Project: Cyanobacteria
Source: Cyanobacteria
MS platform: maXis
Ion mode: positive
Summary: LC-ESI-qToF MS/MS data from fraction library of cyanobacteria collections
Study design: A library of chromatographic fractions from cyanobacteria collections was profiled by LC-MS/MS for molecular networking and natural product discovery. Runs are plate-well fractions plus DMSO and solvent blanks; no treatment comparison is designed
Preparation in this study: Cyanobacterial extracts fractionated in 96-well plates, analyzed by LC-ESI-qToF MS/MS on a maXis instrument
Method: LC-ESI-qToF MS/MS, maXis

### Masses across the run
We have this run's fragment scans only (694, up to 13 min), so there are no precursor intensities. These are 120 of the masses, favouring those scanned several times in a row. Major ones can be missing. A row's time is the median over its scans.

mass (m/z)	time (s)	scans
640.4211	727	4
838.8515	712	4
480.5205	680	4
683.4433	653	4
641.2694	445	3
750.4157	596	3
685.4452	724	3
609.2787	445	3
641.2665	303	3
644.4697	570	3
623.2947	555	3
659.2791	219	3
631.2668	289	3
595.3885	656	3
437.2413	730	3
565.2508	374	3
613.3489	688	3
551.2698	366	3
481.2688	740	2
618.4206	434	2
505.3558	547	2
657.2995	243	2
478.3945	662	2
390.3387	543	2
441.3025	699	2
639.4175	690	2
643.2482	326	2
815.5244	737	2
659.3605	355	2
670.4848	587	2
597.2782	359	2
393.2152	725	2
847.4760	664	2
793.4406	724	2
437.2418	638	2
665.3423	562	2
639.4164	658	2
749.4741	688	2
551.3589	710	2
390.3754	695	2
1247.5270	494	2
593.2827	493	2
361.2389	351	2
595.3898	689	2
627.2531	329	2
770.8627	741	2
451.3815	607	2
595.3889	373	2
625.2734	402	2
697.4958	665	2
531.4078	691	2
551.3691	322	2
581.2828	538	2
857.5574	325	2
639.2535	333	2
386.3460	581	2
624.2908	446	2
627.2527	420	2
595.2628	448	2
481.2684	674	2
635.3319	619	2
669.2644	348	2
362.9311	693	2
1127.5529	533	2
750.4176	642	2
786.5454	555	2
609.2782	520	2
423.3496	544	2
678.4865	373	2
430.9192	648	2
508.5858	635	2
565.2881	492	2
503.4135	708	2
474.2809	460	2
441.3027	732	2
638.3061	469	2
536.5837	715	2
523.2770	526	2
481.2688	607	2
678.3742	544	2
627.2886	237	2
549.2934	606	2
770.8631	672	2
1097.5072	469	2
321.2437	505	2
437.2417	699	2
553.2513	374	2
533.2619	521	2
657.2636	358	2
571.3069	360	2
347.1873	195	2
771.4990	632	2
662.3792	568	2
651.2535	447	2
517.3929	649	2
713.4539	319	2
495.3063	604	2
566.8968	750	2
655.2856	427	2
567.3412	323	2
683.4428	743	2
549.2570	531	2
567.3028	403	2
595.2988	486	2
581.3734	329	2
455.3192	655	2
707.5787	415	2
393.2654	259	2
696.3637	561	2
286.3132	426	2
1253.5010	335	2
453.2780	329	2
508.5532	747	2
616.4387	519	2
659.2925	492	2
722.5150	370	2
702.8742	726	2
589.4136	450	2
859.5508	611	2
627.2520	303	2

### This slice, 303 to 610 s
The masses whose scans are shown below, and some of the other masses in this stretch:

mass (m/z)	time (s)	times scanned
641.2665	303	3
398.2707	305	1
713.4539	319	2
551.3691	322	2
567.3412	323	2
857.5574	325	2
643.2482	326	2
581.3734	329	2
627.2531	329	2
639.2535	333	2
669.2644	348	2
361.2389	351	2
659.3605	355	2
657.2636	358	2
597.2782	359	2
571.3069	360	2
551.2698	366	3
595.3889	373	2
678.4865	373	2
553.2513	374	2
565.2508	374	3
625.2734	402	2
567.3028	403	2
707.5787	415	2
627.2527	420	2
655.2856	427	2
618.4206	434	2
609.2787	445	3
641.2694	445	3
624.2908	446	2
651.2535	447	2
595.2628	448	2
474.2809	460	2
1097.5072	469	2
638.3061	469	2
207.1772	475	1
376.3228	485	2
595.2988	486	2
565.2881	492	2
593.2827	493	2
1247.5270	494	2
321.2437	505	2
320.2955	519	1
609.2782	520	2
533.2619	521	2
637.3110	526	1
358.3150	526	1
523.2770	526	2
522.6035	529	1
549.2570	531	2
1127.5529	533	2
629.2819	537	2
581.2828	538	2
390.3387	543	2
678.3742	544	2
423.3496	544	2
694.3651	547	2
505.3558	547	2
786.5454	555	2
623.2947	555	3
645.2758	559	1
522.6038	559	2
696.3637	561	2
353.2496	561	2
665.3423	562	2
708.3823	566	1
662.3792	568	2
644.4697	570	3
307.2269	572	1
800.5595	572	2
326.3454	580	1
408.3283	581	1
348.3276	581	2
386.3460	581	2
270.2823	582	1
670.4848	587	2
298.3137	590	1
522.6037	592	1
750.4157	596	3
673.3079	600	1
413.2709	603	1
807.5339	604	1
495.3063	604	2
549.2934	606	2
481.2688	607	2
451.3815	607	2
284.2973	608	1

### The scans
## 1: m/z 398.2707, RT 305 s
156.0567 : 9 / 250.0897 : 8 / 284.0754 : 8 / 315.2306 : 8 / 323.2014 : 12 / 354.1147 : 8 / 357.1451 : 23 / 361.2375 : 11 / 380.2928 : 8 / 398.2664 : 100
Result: Ion formula probably C23H37NNaO3+. This ion alone may not settle the call.

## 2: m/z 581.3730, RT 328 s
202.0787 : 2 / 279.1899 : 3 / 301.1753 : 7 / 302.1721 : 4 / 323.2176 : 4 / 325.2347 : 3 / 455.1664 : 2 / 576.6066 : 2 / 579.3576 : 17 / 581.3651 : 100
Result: Ion formula probably C30H54NaO9+. This ion alone may not settle the call.

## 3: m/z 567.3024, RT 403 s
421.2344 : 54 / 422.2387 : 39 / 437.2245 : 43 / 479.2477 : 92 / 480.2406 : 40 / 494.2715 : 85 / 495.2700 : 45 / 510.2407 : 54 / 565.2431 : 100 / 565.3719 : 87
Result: Ion C34H39N4O4+, likely [M+H]+ of C34H38N4O4; structure open. (p = 0.74). Class: Tetrapyrroles and derivatives. This scan alone may not settle the call.
Annotated peaks: m/z 422.2387 C25H32N3O3+; m/z 437.2245 C29H29N2O2+; m/z 479.2477 C30H31N4O2+ (loss of C4H8O2); m/z 494.2715 C33H36NO3+ (loss of CH3N3O); m/z 495.2700 C31H35N4O2+ (loss of C3H4O2); m/z 510.2407 C31H32N3O4+ (loss of C3H7N)

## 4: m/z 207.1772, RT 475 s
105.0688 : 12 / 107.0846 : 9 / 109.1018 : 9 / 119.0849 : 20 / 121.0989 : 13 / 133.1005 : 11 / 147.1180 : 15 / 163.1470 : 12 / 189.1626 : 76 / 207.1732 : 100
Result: Ion formula probably C14H23O+. (p = 0.60).
Annotated peaks: m/z 105.0688 C8H9+; m/z 107.0846 C8H11+; m/z 109.1018 C8H13+ (loss of C6H10O); m/z 119.0849 C9H11+ (loss of C5H12O); m/z 133.1005 C10H13+ (loss of C4H10O); m/z 147.1180 C11H15+ (loss of C3H8O); m/z 163.1470 C12H19+ (loss of C2H4O); m/z 189.1626 C14H21+ (loss of H2O); m/z 207.1732 precursor

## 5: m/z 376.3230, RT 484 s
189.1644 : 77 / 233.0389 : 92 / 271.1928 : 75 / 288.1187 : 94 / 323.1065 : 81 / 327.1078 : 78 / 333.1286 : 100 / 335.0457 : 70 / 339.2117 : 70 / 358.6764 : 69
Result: Ion formula probably C24H42NO2+. This scan alone may not settle the call.

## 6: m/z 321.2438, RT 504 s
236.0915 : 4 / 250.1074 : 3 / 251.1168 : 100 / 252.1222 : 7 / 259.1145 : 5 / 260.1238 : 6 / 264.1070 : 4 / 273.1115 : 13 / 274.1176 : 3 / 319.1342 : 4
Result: Ion formula probably C20H33O3+. This scan alone may not settle the call. Much of the strong signal is not assigned to this ion.

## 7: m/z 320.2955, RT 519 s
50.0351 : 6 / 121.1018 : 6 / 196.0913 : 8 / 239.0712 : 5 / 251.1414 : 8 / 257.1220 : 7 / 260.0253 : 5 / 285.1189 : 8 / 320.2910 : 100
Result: Ion formula probably C19H39NNaO+. This ion alone may not settle the call.

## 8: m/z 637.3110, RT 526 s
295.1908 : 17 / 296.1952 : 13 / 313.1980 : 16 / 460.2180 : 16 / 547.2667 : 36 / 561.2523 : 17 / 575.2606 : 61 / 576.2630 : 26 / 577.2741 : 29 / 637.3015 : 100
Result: Ion formula probably C33H51O8P2+. This scan alone may not settle the call.

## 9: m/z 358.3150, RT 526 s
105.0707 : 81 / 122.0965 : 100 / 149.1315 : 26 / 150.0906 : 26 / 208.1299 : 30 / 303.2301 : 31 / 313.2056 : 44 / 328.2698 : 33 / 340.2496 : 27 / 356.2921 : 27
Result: Ion formula probably C24H40NO+. This scan alone may not settle the call.

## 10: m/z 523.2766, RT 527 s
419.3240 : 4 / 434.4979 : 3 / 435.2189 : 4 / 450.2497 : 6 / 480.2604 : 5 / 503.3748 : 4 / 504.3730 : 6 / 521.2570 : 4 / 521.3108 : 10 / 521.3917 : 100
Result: Ion formula probably C32H35N4O3+. This scan alone may not settle the call.

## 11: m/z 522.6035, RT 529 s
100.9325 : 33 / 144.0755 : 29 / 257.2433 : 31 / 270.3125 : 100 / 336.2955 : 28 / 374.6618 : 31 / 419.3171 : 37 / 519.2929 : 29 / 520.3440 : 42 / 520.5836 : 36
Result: Ion formula probably C36H76N+. This scan alone may not settle the call.

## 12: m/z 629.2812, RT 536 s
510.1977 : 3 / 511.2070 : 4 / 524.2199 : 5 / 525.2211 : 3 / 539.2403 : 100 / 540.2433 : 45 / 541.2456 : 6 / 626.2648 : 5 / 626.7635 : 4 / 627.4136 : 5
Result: Ion formula probably C36H38N4NaO5+. This scan alone may not settle the call. (p = 0.67)

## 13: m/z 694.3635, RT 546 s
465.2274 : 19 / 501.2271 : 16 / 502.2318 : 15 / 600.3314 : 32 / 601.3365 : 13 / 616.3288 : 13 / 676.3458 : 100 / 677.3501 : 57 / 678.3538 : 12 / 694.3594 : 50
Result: Ion C40H48N5O6+, likely [M+H]+ of C40H47N5O6; structure open. (p = 0.80).
Annotated peaks: m/z 616.3288 C38H42N5O3+ (loss of C2H6O3); m/z 676.3458 C40H46N5O5+ (loss of H2O); m/z 694.3594 precursor

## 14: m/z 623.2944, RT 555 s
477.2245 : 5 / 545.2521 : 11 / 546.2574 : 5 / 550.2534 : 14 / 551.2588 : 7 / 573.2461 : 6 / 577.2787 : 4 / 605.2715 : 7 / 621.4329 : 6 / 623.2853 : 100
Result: Ion C36H39N4O6+, likely [M+H]+ of C36H38N4O6; structure open. (p = 0.84). Class: Tetrapyrroles and derivatives. This scan alone may not settle the call.
Annotated peaks: m/z 545.2521 C34H33N4O3+ (loss of C2H6O3); m/z 550.2534 C35H36NO5+ (loss of CH3N3O); m/z 573.2461 C35H33N4O4+; m/z 577.2787 C35H37N4O4+ (loss of CH2O2); m/z 605.2715 C36H37N4O5+ (loss of H2O); m/z 623.2853 precursor

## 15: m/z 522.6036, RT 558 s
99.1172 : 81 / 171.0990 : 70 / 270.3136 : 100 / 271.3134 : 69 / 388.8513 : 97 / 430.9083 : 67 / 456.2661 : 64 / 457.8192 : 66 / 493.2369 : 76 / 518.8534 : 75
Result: Ion formula probably C36H76N+. This scan alone may not settle the call.

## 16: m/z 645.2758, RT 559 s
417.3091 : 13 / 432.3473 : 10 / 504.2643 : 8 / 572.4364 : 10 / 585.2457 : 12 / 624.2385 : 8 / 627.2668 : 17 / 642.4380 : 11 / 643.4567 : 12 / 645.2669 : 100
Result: Appears at about the same time as scan 14, and the two masses fit one molecule, C36H38N4O6, as [M+H]+ there and [M+Na]+ here. So this ion is probably C36H38N4NaO6+.

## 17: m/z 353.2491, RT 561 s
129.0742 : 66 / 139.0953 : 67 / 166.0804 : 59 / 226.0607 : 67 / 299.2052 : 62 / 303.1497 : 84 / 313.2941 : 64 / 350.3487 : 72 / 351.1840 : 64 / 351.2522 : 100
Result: Ion formula probably C22H34NaO2+. This ion alone may not settle the call.

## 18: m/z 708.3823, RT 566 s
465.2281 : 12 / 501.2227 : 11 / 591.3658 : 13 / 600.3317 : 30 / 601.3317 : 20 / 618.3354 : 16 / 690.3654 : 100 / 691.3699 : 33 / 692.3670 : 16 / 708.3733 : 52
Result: Ion formula probably C41H50N5O6+. This scan alone may not settle the call. (p = 0.71).
Annotated peaks: m/z 591.3658 C38H47N4O2+; m/z 690.3654 C41H48N5O5+ (loss of H2O); m/z 708.3733 precursor

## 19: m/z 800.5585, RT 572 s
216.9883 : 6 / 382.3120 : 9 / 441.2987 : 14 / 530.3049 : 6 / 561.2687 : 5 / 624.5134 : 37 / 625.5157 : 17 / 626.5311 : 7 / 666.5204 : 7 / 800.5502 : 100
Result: Ion formula probably C43H78NO12+. This ion alone may not settle the call. (p = 0.57).
Annotated peaks: m/z 382.3120 C26H40NO+; m/z 624.5134 C37H70NO6+; m/z 626.5311 C37H72NO6+; m/z 666.5204 C35H72NO10+; m/z 800.5502 precursor

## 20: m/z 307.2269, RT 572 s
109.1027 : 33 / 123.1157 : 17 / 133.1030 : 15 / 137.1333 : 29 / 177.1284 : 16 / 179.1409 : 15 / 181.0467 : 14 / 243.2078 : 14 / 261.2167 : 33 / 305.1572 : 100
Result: Ion formula probably C19H31O3+.

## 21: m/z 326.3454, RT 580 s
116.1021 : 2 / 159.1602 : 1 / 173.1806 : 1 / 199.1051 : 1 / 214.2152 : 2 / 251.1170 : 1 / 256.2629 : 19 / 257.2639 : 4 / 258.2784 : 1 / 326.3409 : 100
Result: Tentatively amylamine-C16:0, CCCCCCCCCCCCCCCC(=O)NCCCCC or a related isomer (C21H43NO, [M+H]+). This scan alone may not settle the call. (p = 0.63).
Annotated peaks: m/z 214.2152 C13H28NO+; m/z 256.2629 C16H34NO+ (loss of C5H10); m/z 258.2784 C16H36NO+ (loss of C5H8); m/z 326.3409 precursor
Candidates for C21H43NO [M+H]+, with the chance of each: amylamine-C16:0, CCCCCCCCCCCCCCCC(=O)NCCCCC 0.28; N-(3-methylbutyl)hexadecanamide, CCCCCCCCCCCCCCCC(=O)NCCC(C)C 0.05; none of these 0.67

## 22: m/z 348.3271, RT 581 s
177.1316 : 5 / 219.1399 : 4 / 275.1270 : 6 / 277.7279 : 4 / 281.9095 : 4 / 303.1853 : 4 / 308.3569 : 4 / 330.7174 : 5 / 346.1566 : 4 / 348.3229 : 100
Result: Appears at about the same time as scan 21, and together they fit one molecule, C21H43NO, as [M+H]+ there and [M+Na]+ here. So this ion is probably C21H43NNaO+.

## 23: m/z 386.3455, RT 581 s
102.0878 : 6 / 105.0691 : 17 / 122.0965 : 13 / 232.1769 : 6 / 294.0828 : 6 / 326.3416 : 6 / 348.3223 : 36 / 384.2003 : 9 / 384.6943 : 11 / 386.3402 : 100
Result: Ion formula probably C26H44NO+. This scan alone may not settle the call.

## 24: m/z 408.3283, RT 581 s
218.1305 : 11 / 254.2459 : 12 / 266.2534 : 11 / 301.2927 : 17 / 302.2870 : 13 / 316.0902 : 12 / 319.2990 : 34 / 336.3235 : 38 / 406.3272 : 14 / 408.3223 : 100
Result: Ion formula probably C26H43NNaO+. This ion alone may not settle the call.

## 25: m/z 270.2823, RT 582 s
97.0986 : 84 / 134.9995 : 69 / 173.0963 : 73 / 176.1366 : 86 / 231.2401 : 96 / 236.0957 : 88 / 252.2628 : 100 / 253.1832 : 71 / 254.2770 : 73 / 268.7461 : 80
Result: Ion formula probably C17H36NO+. This scan alone may not settle the call.

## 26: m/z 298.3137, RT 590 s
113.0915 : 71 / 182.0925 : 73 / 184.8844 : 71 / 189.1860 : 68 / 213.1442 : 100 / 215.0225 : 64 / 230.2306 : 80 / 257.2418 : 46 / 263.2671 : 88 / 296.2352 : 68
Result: Ion formula probably C19H40NO+. This scan alone may not settle the call.

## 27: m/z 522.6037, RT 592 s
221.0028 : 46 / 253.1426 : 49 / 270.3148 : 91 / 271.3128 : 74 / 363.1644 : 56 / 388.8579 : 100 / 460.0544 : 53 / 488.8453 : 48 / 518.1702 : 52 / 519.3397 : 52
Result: Ion formula probably C36H76N+. This scan alone may not settle the call.

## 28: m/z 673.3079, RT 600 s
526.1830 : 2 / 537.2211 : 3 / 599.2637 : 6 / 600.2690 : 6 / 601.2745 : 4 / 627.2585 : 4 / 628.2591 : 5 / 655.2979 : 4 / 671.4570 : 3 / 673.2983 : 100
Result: Ion formula probably C38H42N4NaO6+. This scan alone may not settle the call.

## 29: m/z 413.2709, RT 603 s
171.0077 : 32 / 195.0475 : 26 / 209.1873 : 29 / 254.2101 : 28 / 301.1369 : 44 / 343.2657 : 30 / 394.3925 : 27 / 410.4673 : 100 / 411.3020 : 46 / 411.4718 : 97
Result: Ion formula probably C24H38NaO4+. This scan alone may not settle the call.

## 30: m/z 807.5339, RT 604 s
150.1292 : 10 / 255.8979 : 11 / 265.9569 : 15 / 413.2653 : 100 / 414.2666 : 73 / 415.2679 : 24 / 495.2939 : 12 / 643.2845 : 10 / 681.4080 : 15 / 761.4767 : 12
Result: Ion formula probably C44H81KO8P+. This ion alone may not settle the call. (p = 0.64)

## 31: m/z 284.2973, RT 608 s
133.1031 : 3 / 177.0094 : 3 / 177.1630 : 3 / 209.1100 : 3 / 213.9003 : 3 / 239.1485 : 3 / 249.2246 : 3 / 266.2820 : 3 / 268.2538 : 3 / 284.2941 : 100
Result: Ion formula probably C18H38NO+.

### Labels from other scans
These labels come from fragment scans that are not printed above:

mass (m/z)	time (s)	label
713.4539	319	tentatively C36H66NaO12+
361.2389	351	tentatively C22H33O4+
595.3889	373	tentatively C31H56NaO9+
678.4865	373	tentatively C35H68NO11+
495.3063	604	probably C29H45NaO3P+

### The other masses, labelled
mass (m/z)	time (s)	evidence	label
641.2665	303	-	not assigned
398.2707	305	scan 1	tentatively C23H37NNaO3+
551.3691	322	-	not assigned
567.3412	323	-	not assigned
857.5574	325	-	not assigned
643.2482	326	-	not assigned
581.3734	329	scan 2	tentatively C30H54NaO9+
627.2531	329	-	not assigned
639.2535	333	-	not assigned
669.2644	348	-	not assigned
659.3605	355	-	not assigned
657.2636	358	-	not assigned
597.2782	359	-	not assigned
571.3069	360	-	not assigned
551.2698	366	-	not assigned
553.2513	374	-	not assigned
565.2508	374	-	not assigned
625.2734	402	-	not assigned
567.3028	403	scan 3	probably C34H38N4O4 [M+H]+
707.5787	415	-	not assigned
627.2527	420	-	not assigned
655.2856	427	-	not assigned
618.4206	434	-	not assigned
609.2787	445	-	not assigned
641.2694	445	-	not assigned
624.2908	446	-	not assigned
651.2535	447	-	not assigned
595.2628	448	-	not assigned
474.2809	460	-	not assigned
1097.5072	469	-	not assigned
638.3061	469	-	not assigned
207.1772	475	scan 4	tentatively C14H23O+
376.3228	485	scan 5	tentatively C24H42NO2+
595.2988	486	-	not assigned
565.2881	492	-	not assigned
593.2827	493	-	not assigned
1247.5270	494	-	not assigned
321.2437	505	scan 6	tentatively C20H33O3+ (the spectrum may be mixed)
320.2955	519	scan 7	tentatively C19H39NNaO+
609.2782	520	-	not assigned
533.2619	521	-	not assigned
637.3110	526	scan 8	tentatively C33H51O8P2+
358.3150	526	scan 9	tentatively C24H40NO+
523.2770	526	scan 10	tentatively C32H35N4O3+
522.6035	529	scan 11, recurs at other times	tentatively C36H76N+ (perhaps background, or a peak's tail)
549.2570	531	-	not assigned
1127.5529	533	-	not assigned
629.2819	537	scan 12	tentatively C36H38N4NaO5+
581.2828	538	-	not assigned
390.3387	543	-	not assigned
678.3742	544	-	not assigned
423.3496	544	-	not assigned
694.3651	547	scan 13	probably C40H47N5O6 [M+H]+
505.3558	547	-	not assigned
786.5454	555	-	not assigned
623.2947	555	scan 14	probably C36H38N4O6 [M+H]+
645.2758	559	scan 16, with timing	probably [M+Na]+ of the molecule that gives 623.2947 (C36H38N4O6)
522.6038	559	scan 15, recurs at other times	tentatively C36H76N+ (perhaps background, or a peak's tail)
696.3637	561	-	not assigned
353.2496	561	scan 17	tentatively C22H34NaO2+
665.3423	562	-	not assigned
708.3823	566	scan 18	tentatively C41H50N5O6+
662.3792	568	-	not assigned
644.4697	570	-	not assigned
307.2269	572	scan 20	tentatively C19H31O3+
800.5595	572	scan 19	tentatively C43H78NO12+
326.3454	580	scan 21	tentatively amylamine-C16:0 or an isomer, C21H43NO [M+H]+, usually a lab contaminant
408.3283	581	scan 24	tentatively C26H43NNaO+
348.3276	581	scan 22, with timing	probably [M+Na]+ of the molecule that gives 326.3454 (tentatively amylamine-C16:0 or an isomer), usually a lab contaminant
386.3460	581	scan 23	tentatively C26H44NO+
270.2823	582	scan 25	tentatively C17H36NO+
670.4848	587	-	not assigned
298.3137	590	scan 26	tentatively C19H40NO+
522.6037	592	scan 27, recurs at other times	tentatively C36H76N+ (perhaps background, or a peak's tail)
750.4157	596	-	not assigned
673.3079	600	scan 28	tentatively C38H42N4NaO6+
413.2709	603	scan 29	tentatively C24H38NaO4+
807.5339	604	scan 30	tentatively C44H81KO8P+
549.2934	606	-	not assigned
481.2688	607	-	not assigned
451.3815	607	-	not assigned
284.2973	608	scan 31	tentatively C18H38NO+

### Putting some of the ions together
- At 555 s, 2 masses probably come from one molecule, C36H38N4O6: 623.2947 [M+H]+ and 645.2758 [M+Na]+.
- At 580 s, 2 masses probably come from one molecule, tentatively amylamine-C16:0 or an isomer (C21H43NO), usually a lab contaminant: 326.3454 [M+H]+ and 348.3276 [M+Na]+.